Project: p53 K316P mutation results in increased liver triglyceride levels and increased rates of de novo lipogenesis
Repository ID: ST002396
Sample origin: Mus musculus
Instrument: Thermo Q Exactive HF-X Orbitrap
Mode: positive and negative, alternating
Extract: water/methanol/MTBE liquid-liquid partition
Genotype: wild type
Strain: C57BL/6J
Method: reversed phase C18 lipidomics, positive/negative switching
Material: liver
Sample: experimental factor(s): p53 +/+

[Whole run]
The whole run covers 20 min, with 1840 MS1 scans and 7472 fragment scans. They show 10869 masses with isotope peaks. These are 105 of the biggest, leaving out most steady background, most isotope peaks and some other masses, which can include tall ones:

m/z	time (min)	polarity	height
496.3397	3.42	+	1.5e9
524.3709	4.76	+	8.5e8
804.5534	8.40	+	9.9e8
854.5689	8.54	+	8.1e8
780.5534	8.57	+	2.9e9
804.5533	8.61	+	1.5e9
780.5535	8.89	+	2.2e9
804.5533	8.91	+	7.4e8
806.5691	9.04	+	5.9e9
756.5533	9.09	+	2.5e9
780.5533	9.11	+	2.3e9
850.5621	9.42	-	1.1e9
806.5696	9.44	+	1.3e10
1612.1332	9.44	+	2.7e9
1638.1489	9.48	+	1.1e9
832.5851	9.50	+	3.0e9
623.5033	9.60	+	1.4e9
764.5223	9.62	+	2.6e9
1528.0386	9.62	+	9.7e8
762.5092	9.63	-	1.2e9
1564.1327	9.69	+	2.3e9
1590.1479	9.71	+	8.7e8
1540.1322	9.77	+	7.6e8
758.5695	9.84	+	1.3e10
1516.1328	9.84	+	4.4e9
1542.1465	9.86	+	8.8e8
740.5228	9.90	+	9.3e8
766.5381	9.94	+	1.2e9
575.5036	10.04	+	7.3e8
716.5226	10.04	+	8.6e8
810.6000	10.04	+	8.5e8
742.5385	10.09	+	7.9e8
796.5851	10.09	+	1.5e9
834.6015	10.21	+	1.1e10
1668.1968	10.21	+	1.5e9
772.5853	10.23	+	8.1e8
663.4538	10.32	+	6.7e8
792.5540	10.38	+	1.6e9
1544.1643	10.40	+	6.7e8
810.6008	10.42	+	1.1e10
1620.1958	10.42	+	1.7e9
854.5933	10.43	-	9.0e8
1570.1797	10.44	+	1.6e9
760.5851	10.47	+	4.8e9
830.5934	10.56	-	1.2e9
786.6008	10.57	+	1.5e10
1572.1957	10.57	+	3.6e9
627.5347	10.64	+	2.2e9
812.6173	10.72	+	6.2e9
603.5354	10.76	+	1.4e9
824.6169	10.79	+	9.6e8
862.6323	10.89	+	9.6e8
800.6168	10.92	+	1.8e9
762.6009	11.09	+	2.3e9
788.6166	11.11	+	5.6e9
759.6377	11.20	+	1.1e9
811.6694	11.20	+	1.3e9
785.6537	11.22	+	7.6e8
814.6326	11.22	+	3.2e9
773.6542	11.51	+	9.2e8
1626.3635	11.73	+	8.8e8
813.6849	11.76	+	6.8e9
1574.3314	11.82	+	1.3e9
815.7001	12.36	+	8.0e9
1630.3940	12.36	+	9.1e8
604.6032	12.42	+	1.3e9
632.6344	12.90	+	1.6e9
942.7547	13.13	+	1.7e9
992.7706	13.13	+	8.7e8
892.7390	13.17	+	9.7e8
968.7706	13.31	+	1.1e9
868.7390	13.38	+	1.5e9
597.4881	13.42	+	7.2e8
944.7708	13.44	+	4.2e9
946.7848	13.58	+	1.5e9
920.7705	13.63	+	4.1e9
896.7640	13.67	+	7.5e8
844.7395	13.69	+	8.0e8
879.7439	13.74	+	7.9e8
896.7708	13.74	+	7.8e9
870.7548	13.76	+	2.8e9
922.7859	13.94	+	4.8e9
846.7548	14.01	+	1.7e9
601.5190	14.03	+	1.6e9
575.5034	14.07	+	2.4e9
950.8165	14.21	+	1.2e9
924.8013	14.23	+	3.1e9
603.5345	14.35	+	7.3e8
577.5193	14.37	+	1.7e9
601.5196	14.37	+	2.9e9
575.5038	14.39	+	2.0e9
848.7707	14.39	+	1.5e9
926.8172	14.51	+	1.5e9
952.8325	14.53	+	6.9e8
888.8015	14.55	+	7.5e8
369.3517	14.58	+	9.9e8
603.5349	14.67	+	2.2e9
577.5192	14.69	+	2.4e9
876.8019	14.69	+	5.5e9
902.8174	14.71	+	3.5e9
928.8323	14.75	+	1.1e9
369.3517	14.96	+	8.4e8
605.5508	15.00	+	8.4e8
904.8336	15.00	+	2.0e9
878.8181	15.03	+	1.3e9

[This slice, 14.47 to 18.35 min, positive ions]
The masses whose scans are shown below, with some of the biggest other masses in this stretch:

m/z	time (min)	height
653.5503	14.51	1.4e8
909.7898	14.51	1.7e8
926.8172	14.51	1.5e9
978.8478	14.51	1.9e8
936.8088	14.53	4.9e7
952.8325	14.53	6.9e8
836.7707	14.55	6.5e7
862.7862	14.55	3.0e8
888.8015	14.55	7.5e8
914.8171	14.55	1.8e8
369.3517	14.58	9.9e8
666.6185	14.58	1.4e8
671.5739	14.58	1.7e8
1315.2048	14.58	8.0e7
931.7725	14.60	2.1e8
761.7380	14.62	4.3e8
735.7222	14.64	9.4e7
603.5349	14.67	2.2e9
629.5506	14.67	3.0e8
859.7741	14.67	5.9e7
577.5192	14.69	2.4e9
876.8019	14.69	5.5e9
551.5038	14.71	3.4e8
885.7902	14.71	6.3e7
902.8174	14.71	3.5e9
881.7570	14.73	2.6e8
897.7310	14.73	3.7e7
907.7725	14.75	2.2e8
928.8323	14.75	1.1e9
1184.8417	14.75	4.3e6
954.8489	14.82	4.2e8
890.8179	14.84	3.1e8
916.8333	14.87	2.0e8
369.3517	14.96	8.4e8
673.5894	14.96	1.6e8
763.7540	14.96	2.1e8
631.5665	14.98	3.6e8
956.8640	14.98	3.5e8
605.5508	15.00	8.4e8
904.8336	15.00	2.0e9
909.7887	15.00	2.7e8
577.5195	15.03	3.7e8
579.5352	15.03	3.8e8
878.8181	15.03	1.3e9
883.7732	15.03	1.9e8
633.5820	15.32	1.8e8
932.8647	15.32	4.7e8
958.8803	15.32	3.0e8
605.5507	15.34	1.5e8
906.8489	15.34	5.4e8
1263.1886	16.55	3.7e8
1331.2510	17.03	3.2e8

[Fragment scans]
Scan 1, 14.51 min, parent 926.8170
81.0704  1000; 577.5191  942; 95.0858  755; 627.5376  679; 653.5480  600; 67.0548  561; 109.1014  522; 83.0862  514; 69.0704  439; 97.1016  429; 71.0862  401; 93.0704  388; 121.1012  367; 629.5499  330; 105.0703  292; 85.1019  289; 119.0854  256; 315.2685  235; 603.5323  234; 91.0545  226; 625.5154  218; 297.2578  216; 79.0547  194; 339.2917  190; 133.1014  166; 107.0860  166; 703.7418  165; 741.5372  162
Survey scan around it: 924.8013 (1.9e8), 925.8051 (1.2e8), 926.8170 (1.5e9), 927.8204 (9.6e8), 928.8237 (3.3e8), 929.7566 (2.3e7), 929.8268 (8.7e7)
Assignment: Best ion formula, uncertain: C59H108NO6+.
Peak assignments: 67.0548 C5H7+; 69.0704 C5H9+; 71.0862 C5H11+; 79.0547 C6H7+; 81.0704 C6H9+; 83.0862 C6H11+; 85.1019 C6H13+; 91.0545 C7H7+; 93.0704 C7H9+; 95.0858 C7H11+; 97.1016 C7H13+; 105.0703 C8H9+; 107.0860 C8H11+; 109.1014 C8H13+; 119.0854 C9H11+; 121.1012 C9H13+; 133.1014 C10H13+; 297.2578 C22H33+; 315.2685 C22H35O+; 339.2917 C21H39O3+; 577.5191 C37H69O4+; 627.5376 C41H71O4+

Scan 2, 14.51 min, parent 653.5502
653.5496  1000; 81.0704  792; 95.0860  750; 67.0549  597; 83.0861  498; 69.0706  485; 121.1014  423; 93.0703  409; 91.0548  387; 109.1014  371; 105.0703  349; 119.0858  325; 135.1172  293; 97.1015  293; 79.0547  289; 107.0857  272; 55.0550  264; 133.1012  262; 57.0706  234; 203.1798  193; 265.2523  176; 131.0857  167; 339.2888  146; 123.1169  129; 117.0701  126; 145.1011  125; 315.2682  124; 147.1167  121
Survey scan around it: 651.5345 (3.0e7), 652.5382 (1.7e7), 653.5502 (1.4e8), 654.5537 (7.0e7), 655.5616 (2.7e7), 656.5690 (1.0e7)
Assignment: The ion is C43H73O4+.
Peak assignments: 55.0550 C4H7+; 57.0706 C4H9+; 67.0549 C5H7+; 69.0706 C5H9+; 79.0547 C6H7+; 81.0704 C6H9+; 83.0861 C6H11+; 91.0548 C7H7+; 93.0703 C7H9+; 95.0860 C7H11+; 97.1015 C7H13+; 105.0703 C8H9+; 107.0857 C8H11+; 109.1014 C8H13+; 117.0701 C9H9+; 119.0858 C9H11+; 121.1014 C9H13+; 123.1169 C9H15+; 131.0857 C10H11+; 133.1012 C10H13+; 135.1172 C10H15+; 145.1011 C11H13+; 147.1167 C11H15+; 203.1798 C15H23+; 653.5496 precursor

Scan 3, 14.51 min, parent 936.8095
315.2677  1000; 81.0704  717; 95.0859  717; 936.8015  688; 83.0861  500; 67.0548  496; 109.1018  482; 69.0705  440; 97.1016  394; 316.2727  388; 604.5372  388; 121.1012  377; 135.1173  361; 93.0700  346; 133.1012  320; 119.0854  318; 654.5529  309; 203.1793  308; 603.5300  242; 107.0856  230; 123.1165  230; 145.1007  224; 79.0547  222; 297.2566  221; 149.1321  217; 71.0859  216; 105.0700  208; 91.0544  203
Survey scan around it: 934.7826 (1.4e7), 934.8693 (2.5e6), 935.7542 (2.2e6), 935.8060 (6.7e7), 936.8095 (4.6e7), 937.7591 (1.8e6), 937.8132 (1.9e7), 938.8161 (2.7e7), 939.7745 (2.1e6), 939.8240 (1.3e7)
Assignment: Best ion formula, uncertain: C61H107O6+. The selected precursor is its M+1 isotope peak.

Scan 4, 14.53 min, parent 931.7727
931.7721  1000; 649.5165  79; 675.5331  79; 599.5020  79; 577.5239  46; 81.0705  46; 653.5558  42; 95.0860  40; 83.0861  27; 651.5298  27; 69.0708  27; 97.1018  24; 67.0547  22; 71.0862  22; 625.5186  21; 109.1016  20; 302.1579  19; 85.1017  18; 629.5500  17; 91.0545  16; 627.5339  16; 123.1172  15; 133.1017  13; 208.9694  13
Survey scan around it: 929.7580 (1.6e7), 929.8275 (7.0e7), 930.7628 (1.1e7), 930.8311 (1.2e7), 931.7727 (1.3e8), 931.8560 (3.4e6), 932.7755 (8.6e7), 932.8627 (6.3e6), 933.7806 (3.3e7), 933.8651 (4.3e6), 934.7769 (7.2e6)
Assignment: Ion C59H104NaO6+, likely [M+Na]+ of C59H104O6; structure open.
Peak assignments: 67.0547 C5H7+; 69.0708 C5H9+; 71.0862 C5H11+; 81.0705 C6H9+; 83.0861 C6H11+; 85.1017 C6H13+; 91.0545 C7H7+; 95.0860 C7H11+; 97.1018 C7H13+; 109.1016 C8H13+; 123.1172 C9H15+; 133.1017 C10H13+; 599.5020 C37H68NaO4+; 625.5186 C39H70NaO4+; 627.5339 C39H72NaO4+; 629.5500 C39H74NaO4+; 649.5165 C41H70NaO4+; 675.5331 C43H72NaO4+; 931.7721 precursor

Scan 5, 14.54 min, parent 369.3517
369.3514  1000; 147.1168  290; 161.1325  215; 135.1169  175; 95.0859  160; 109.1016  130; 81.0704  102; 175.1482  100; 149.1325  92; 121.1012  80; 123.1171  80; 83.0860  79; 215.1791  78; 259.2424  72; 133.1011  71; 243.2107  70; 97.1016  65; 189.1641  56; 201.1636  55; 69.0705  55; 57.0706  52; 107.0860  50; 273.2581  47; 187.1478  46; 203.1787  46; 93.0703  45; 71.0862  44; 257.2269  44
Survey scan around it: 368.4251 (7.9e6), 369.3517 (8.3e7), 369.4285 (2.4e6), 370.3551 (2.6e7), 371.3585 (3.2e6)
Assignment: The ion is C27H45+. Possibly formed in the source.
Peak assignments: 57.0706 C4H9+; 69.0705 C5H9+; 71.0862 C5H11+; 81.0704 C6H9+; 83.0860 C6H11+; 93.0703 C7H9+; 95.0859 C7H11+; 97.1016 C7H13+; 107.0860 C8H11+; 109.1016 C8H13+; 121.1012 C9H13+; 123.1171 C9H15+; 133.1011 C10H13+; 135.1169 C10H15+; 147.1168 C11H15+; 149.1325 C11H17+; 161.1325 C12H17+; 175.1482 C13H19+; 187.1478 C14H19+; 189.1641 C14H21+; 201.1636 C15H21+; 243.2107 C18H27+; 257.2269 C19H29+; 259.2424 C19H31+; 273.2581 C20H33+ (C7H12 lost); 369.3514 precursor

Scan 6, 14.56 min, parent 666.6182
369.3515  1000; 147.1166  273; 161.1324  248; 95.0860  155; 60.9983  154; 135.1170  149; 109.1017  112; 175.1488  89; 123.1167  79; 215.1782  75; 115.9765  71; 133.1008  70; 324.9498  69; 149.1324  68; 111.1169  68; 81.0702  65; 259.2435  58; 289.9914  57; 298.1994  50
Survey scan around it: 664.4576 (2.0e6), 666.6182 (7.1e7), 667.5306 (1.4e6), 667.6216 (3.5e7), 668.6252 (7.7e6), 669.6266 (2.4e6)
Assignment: cholesteryl ester; CE 18:2; C45H76O2; [M+NH4]+. Double-bond position and branching are not determined.
Peak assignments: 81.0702 C6H9+; 95.0860 C7H11+; 109.1017 C8H13+; 111.1169 C8H15+; 123.1167 C9H15+; 133.1008 C10H13+; 135.1170 C10H15+; 147.1166 C11H15+; 149.1324 C11H17+; 161.1324 C12H17+; 175.1488 C13H19+; 259.2435 C19H31+; 369.3515 C27H45+

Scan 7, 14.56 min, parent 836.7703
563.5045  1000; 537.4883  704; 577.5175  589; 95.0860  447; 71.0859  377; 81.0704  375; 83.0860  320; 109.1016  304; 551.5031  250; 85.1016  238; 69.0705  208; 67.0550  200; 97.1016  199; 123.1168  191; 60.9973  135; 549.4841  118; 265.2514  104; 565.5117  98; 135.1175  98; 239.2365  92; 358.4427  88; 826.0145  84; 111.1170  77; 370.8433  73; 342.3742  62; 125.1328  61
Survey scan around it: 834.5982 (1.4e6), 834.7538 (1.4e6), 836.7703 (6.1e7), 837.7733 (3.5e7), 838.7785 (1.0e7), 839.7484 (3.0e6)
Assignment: triacylglycerol; TG 49:1; C52H98O6; [M+NH4]+.
Peak assignments: 67.0550 C5H7+; 69.0705 C5H9+; 71.0859 C5H11+; 81.0704 C6H9+; 83.0860 C6H11+; 85.1016 C6H13+; 95.0860 C7H11+; 97.1016 C7H13+; 109.1016 C8H13+; 111.1170 C8H15+; 123.1168 C9H15+; 125.1328 C9H17+; 135.1175 C10H15+; 342.3742 C22H48NO+; 537.4883 C34H65O4+; 563.5045 C36H67O4+

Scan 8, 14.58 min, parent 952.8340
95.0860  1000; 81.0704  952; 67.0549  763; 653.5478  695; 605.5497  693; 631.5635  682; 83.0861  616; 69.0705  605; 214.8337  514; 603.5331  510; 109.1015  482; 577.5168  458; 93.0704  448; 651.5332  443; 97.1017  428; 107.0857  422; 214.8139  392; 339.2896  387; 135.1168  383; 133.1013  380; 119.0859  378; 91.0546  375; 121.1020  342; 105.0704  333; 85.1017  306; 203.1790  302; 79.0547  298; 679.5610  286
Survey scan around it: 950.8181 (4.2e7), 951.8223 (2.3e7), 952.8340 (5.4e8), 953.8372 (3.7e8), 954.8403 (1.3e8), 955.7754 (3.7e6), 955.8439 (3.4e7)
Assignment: [M+NH4]+ of TG 58:6, C61H106O6 (rule-based lipid annotation). Sum composition; the individual chains are not resolved.
Peak assignments: 67.0549 C5H7+; 69.0705 C5H9+; 79.0547 C6H7+; 81.0704 C6H9+; 83.0861 C6H11+; 85.1017 C6H13+; 91.0546 C7H7+; 93.0704 C7H9+; 95.0860 C7H11+; 97.1017 C7H13+; 105.0704 C8H9+; 107.0857 C8H11+; 109.1015 C8H13+; 119.0859 C9H11+; 121.1020 C9H13+; 133.1013 C10H13+; 135.1168 C10H15+; 339.2896 C21H39O3+

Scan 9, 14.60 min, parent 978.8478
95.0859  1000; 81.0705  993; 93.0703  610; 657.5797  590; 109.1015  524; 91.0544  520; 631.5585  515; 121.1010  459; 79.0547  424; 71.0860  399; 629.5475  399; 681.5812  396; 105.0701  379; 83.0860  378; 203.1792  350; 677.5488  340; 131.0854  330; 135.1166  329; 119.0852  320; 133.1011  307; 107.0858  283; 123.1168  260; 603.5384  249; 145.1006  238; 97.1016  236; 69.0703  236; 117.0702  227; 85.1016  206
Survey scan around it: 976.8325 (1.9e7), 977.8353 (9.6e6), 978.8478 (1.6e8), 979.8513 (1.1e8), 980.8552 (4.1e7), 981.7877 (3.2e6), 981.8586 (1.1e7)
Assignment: triacylglycerol; TG 60:7; C63H108O6; [M+NH4]+.
Peak assignments: 69.0703 C5H9+; 71.0860 C5H11+; 79.0547 C6H7+; 81.0705 C6H9+; 83.0860 C6H11+; 85.1016 C6H13+; 91.0544 C7H7+; 93.0703 C7H9+; 95.0859 C7H11+; 97.1016 C7H13+; 105.0701 C8H9+; 107.0858 C8H11+; 109.1015 C8H13+; 117.0702 C9H9+; 119.0852 C9H11+; 121.1010 C9H13+; 123.1168 C9H15+; 131.0854 C10H11+; 133.1011 C10H13+; 135.1166 C10H15+; 603.5384 C39H71O4+

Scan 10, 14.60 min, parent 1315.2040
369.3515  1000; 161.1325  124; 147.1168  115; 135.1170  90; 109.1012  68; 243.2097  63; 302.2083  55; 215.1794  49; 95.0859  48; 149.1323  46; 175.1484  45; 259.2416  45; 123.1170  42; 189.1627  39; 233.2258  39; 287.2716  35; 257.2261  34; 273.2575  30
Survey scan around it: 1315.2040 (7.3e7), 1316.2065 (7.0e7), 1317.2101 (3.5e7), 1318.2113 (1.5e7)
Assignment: Elutes with scan 6, and together they fit one molecule, C45H76O2, as [M+NH4]+ there and [2M+NH4]+ here. That would make the ion C90H156NO4+.

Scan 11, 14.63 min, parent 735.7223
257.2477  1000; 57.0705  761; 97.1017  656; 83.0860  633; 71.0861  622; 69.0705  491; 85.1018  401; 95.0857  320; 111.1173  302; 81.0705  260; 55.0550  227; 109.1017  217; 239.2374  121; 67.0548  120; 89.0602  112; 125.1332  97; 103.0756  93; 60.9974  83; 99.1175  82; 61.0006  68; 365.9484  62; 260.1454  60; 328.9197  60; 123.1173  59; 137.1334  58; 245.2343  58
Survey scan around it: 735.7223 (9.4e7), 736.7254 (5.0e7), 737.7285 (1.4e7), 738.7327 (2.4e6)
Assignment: Ion C48H95O4+; neutral C48H94O4, RDBE 2; structure open.
Peak assignments: 55.0550 C4H7+; 57.0705 C4H9+; 67.0548 C5H7+; 69.0705 C5H9+; 71.0861 C5H11+; 81.0705 C6H9+; 83.0860 C6H11+; 85.1018 C6H13+; 95.0857 C7H11+; 97.1017 C7H13+; 99.1175 C7H15+; 103.0756 C5H11O2+; 109.1017 C8H13+; 111.1173 C8H15+; 123.1173 C9H15+; 125.1332 C9H17+; 137.1334 C10H17+; 239.2374 C16H31O+; 257.2477 C16H33O2+

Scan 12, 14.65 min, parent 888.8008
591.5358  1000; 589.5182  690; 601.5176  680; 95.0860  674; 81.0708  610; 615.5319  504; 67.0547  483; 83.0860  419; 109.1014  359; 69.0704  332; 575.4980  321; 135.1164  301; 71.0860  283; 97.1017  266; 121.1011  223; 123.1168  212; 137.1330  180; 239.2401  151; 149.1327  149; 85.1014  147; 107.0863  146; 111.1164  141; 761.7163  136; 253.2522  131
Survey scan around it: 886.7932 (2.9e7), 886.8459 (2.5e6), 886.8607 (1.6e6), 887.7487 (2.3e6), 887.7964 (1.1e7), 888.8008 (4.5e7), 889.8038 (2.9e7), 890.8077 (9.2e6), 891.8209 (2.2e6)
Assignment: Level 3: TG 53:3 | C56H102O6 | [M+NH4]+. Sum composition; the individual chains are not resolved.
Peak assignments: 67.0547 C5H7+; 69.0704 C5H9+; 71.0860 C5H11+; 81.0708 C6H9+; 83.0860 C6H11+; 85.1014 C6H13+; 95.0860 C7H11+; 97.1017 C7H13+; 107.0863 C8H11+; 109.1014 C8H13+; 111.1164 C8H15+; 121.1011 C9H13+; 123.1168 C9H15+; 135.1164 C10H15+; 137.1330 C10H17+; 149.1327 C11H17+; 591.5358 C38H71O4+

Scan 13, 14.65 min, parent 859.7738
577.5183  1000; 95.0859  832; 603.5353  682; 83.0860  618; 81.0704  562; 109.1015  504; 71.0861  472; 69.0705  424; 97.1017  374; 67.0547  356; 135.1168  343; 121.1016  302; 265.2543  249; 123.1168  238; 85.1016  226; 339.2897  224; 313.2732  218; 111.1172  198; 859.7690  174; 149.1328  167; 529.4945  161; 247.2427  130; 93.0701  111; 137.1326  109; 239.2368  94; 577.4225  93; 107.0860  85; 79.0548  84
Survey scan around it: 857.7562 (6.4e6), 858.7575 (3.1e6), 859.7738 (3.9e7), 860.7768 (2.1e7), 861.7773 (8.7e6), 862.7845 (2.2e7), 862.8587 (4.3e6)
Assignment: The ion is C55H103O6+.
Peak assignments: 67.0547 C5H7+; 69.0705 C5H9+; 71.0861 C5H11+; 79.0548 C6H7+; 81.0704 C6H9+; 83.0860 C6H11+; 85.1016 C6H13+; 93.0701 C7H9+; 95.0859 C7H11+; 97.1017 C7H13+; 107.0860 C8H11+; 109.1015 C8H13+; 111.1172 C8H15+; 121.1016 C9H13+; 123.1168 C9H15+; 135.1168 C10H15+; 137.1326 C10H17+; 149.1328 C11H17+; 247.2427 C18H31+; 265.2543 C18H33O+; 339.2897 C21H39O3+; 603.5353 C39H71O4+; 859.7690 precursor

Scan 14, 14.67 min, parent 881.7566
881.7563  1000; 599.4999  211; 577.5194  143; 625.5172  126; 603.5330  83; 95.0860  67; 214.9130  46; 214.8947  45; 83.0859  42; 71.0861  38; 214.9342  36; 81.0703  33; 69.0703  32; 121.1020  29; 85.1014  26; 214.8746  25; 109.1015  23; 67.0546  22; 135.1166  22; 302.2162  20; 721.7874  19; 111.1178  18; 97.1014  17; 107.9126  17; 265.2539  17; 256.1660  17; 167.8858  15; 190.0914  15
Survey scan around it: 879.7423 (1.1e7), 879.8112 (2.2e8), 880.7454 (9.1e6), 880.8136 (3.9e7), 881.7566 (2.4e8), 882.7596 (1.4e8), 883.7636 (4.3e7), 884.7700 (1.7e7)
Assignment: The ion is C55H102NaO6+. Likely class: Glycerolipids.
Peak assignments: 67.0546 C5H7+; 69.0703 C5H9+; 71.0861 C5H11+; 81.0703 C6H9+; 83.0859 C6H11+; 85.1014 C6H13+; 95.0860 C7H11+; 97.1014 C7H13+; 109.1015 C8H13+; 111.1178 C8H15+; 121.1020 C9H13+; 135.1166 C10H15+; 265.2539 C18H33O+; 603.5330 C37H72NaO4+; 625.5172 C39H70NaO4+; 881.7563 precursor

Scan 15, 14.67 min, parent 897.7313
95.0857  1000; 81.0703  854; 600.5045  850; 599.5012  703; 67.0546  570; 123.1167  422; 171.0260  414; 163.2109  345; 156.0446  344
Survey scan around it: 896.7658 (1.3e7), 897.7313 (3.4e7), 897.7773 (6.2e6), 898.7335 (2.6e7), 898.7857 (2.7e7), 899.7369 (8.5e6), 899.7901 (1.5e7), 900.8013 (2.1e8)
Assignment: Appears at about the same time as scan 14, and the two masses fit one molecule, C55H102O6, as [M+Na]+ there and [M+K]+ here. The ion is then C55H102KO6+.
Peak assignments: 67.0546 C5H7+; 81.0703 C6H9+; 95.0857 C7H11+; 123.1167 C9H15+

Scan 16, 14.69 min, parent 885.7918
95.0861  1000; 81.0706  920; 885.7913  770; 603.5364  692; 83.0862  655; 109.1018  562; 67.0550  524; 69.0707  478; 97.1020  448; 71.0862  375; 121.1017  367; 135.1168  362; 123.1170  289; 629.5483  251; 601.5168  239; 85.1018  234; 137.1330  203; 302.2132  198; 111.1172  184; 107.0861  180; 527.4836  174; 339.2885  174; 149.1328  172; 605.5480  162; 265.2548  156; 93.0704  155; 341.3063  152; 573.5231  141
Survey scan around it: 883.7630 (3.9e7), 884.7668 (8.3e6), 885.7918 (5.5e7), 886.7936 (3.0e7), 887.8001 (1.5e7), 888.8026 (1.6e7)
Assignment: Ion C57H105O6+, likely [M+H]+ of C57H104O6; structure open.
Peak assignments: 67.0550 C5H7+; 69.0707 C5H9+; 71.0862 C5H11+; 81.0706 C6H9+; 83.0862 C6H11+; 85.1018 C6H13+; 93.0704 C7H9+; 95.0861 C7H11+; 97.1020 C7H13+; 107.0861 C8H11+; 109.1018 C8H13+; 111.1172 C8H15+; 121.1017 C9H13+; 123.1170 C9H15+; 135.1168 C10H15+; 137.1330 C10H17+; 149.1328 C11H17+; 341.3063 C21H41O3+; 527.4836 C36H63O2+; 603.5364 C39H71O4+; 885.7913 precursor

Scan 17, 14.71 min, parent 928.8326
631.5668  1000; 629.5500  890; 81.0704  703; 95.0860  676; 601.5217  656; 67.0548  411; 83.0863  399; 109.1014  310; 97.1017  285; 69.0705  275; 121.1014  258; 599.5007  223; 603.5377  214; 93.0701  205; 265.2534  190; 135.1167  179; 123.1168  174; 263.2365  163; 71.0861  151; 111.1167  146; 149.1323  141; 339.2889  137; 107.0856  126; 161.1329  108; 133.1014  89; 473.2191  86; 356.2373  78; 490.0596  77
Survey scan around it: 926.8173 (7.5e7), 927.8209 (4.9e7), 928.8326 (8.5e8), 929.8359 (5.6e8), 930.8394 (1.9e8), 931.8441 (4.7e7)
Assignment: Lipid: TG 56:4 (C59H106O6, [M+NH4]+). Sum composition; the individual chains are not resolved.
Peak assignments: 67.0548 C5H7+; 69.0705 C5H9+; 71.0861 C5H11+; 81.0704 C6H9+; 83.0863 C6H11+; 93.0701 C7H9+; 95.0860 C7H11+; 97.1017 C7H13+; 107.0856 C8H11+; 109.1014 C8H13+; 111.1167 C8H15+; 121.1014 C9H13+; 123.1168 C9H15+; 133.1014 C10H13+; 135.1167 C10H15+; 149.1323 C11H17+; 161.1329 C12H17+; 265.2534 C18H33O+; 356.2373 C26H30N+; 601.5217 C39H69O4+; 603.5377 C39H71O4+; 631.5668 C41H75O4+

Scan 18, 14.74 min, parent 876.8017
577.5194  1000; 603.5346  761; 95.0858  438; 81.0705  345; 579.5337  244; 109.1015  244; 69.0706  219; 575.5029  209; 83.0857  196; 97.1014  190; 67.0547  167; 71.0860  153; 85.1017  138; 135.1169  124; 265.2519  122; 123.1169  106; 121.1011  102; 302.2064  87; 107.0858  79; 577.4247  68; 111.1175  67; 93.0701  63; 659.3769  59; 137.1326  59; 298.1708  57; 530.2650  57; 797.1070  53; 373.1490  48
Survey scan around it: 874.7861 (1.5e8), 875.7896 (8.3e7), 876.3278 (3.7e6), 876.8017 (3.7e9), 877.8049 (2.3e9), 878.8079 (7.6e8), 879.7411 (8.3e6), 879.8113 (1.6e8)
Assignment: Elutes with scan 14, and the two masses fit one molecule, C55H102O6, as [M+Na]+ there and [M+NH4]+ here. Lipid: TG 52:2 (C55H102O6, [M+NH4]+).
Peak assignments: 67.0547 C5H7+; 69.0706 C5H9+; 71.0860 C5H11+; 81.0705 C6H9+; 83.0857 C6H11+; 85.1017 C6H13+; 93.0701 C7H9+; 95.0858 C7H11+; 97.1014 C7H13+; 107.0858 C8H11+; 109.1015 C8H13+; 111.1175 C8H15+; 121.1011 C9H13+; 123.1169 C9H15+; 135.1169 C10H15+; 137.1326 C10H17+; 577.5194 C37H69O4+; 603.5346 C39H71O4+

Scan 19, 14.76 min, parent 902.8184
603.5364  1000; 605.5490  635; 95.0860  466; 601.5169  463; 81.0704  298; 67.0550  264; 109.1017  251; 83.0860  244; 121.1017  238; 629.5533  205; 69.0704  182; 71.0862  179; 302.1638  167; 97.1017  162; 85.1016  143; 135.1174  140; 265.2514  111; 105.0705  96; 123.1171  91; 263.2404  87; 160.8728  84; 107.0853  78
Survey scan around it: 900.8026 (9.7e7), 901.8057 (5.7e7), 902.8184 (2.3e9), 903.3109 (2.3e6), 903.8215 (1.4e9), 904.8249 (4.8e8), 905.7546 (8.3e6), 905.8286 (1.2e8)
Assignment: Appears at about the same time as scan 16, and the two masses fit one molecule, C57H104O6, as [M+H]+ there and [M+NH4]+ here. [M+NH4]+ of TG 54:3, C57H104O6 (rule-based lipid annotation). Only the total of carbons and double bonds is known.
Peak assignments: 67.0550 C5H7+; 69.0704 C5H9+; 71.0862 C5H11+; 81.0704 C6H9+; 83.0860 C6H11+; 85.1016 C6H13+; 95.0860 C7H11+; 97.1017 C7H13+; 105.0705 C8H9+; 107.0853 C8H11+; 109.1017 C8H13+; 121.1017 C9H13+; 123.1171 C9H15+; 135.1174 C10H15+; 603.5364 C39H71O4+; 629.5533 C41H73O4+

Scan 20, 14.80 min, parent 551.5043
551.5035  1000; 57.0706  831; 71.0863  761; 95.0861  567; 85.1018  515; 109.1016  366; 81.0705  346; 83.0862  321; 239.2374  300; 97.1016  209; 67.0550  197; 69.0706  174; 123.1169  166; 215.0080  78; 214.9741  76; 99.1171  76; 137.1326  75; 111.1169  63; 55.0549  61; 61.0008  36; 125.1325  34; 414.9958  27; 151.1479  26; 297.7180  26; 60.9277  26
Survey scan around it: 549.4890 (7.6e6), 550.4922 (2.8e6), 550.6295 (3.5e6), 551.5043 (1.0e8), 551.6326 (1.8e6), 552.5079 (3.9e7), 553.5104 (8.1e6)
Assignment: The ion is C35H67O4+.
Peak assignments: 55.0549 C4H7+; 57.0706 C4H9+; 67.0550 C5H7+; 69.0706 C5H9+; 71.0863 C5H11+; 81.0705 C6H9+; 83.0862 C6H11+; 85.1018 C6H13+; 95.0861 C7H11+; 97.1016 C7H13+; 99.1171 C7H15+; 109.1016 C8H13+; 111.1169 C8H15+; 123.1169 C9H15+; 125.1325 C9H17+; 137.1326 C10H17+; 239.2374 C16H31O+; 551.5035 precursor

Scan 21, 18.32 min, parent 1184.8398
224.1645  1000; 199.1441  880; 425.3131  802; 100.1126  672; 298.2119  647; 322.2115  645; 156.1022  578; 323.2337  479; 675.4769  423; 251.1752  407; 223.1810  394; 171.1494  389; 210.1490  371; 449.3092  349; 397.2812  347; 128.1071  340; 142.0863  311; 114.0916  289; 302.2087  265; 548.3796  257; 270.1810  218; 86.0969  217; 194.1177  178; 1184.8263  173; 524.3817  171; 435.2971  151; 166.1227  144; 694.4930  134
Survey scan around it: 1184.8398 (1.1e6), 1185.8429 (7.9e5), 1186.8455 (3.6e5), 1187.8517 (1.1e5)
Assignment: The ion is C62H110N11O11+.
Peak assignments: 86.0969 C5H12N+; 100.1126 C6H14N+; 114.0916 C6H12NO+; 128.1071 C7H14NO+; 142.0863 C7H12NO2+; 156.1022 C8H14NO2+; 166.1227 C10H16NO+; 171.1494 C9H19N2O+; 194.1177 C11H16NO2+; 199.1441 C10H19N2O2+; 210.1490 C12H20NO2+; 223.1810 C13H23N2O+; 224.1645 C13H22NO2+; 251.1752 C12H21N5O+•; 270.1810 C11H22N6O2+•; 298.2119 C11H24N9O+; 322.2115 C13H24N9O+; 323.2337 C18H31N2O3+; 449.3092 C19H41N6O6+

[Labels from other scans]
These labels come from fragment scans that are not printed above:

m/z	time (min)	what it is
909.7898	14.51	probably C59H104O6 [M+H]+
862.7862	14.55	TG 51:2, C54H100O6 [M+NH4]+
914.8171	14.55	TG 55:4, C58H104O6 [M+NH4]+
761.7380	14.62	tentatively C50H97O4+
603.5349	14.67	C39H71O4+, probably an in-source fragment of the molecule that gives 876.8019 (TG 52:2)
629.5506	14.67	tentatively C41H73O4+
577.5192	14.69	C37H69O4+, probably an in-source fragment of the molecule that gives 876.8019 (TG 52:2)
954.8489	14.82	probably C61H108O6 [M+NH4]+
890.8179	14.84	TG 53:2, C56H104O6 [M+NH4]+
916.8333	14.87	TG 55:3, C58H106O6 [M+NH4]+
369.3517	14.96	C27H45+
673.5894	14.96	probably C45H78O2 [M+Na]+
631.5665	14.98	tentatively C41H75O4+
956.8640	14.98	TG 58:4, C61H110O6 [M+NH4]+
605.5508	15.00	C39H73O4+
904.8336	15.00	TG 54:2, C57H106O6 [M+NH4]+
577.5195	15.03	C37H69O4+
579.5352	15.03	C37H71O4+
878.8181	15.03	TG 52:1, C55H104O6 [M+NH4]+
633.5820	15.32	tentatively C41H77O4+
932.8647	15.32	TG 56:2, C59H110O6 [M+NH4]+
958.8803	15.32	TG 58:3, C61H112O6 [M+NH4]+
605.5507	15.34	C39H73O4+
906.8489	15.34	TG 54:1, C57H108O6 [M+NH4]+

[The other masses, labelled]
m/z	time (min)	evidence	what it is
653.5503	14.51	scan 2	C43H73O4+
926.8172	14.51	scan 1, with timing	probably [M+NH4]+ of the molecule that gives 909.7898 (C59H104O6)
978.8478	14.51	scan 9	TG 60:7, C63H108O6 [M+NH4]+
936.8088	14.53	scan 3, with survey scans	probably an isotope peak of 935.8057
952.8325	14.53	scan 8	TG 58:6, C61H106O6 [M+NH4]+
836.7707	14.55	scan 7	TG 49:1, C52H98O6 [M+NH4]+
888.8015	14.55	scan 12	TG 53:3, C56H102O6 [M+NH4]+
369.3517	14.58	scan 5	C27H45+
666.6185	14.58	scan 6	CE 18:2, C45H76O2 [M+NH4]+
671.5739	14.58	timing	probably [M+Na]+ of the molecule that gives 666.6185 (CE 18:2)
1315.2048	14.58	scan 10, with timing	probably [2M+NH4]+ of the molecule that gives 666.6185 (CE 18:2)
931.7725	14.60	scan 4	probably C59H104O6 [M+Na]+
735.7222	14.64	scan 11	C48H95O4+
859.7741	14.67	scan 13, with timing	probably [M+H]+ of the molecule that gives 876.8019 (TG 52:2)
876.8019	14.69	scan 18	TG 52:2, C55H102O6 [M+NH4]+
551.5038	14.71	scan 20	C35H67O4+
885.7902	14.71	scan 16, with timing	probably [M+H]+ of the molecule that gives 902.8174 (TG 54:3)
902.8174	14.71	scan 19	TG 54:3, C57H104O6 [M+NH4]+
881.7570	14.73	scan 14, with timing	probably [M+Na]+ of the molecule that gives 876.8019 (TG 52:2)
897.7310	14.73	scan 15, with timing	probably [M+K]+ of the molecule that gives 876.8019 (TG 52:2)
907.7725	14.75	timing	probably [M+Na]+ of the molecule that gives 902.8174 (TG 54:3)
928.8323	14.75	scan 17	TG 56:4, C59H106O6 [M+NH4]+
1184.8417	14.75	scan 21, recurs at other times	C62H110N11O11+ (perhaps background, or a peak's tail)
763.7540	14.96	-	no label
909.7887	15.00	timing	probably [M+Na]+ of the molecule that gives 904.8336 (TG 54:2)
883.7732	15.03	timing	probably [M+Na]+ of the molecule that gives 878.8181 (TG 52:1)
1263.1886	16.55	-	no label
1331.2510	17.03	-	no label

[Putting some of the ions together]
- At 14.51 min, 2 masses probably come from one molecule, C59H104O6: 909.7898 [M+H]+ and 926.8172 [M+NH4]+.
- At 14.58 min, 3 masses probably come from one molecule, CE 18:2 (C45H76O2): 666.6185 [M+NH4]+, 671.5739 [M+Na]+ and 1315.2048 [2M+NH4]+.
- At 14.69 min, 6 masses probably come from one molecule, TG 52:2 (C55H102O6): 876.8019 [M+NH4]+, 859.7741 [M+H]+, 881.7570 [M+Na]+, 897.7310 [M+K]+, 577.5192 fragment and 603.5349 fragment.
- At 14.71 min, 3 masses probably come from one molecule, TG 54:3 (C57H104O6): 902.8174 [M+NH4]+, 885.7902 [M+H]+ and 907.7725 [M+Na]+.
- At 15.00 min, 2 masses probably come from one molecule, TG 54:2 (C57H106O6): 904.8336 [M+NH4]+ and 909.7887 [M+Na]+.
- At 15.03 min, 2 masses probably come from one molecule, TG 52:1 (C55H104O6): 878.8181 [M+NH4]+ and 883.7732 [M+Na]+.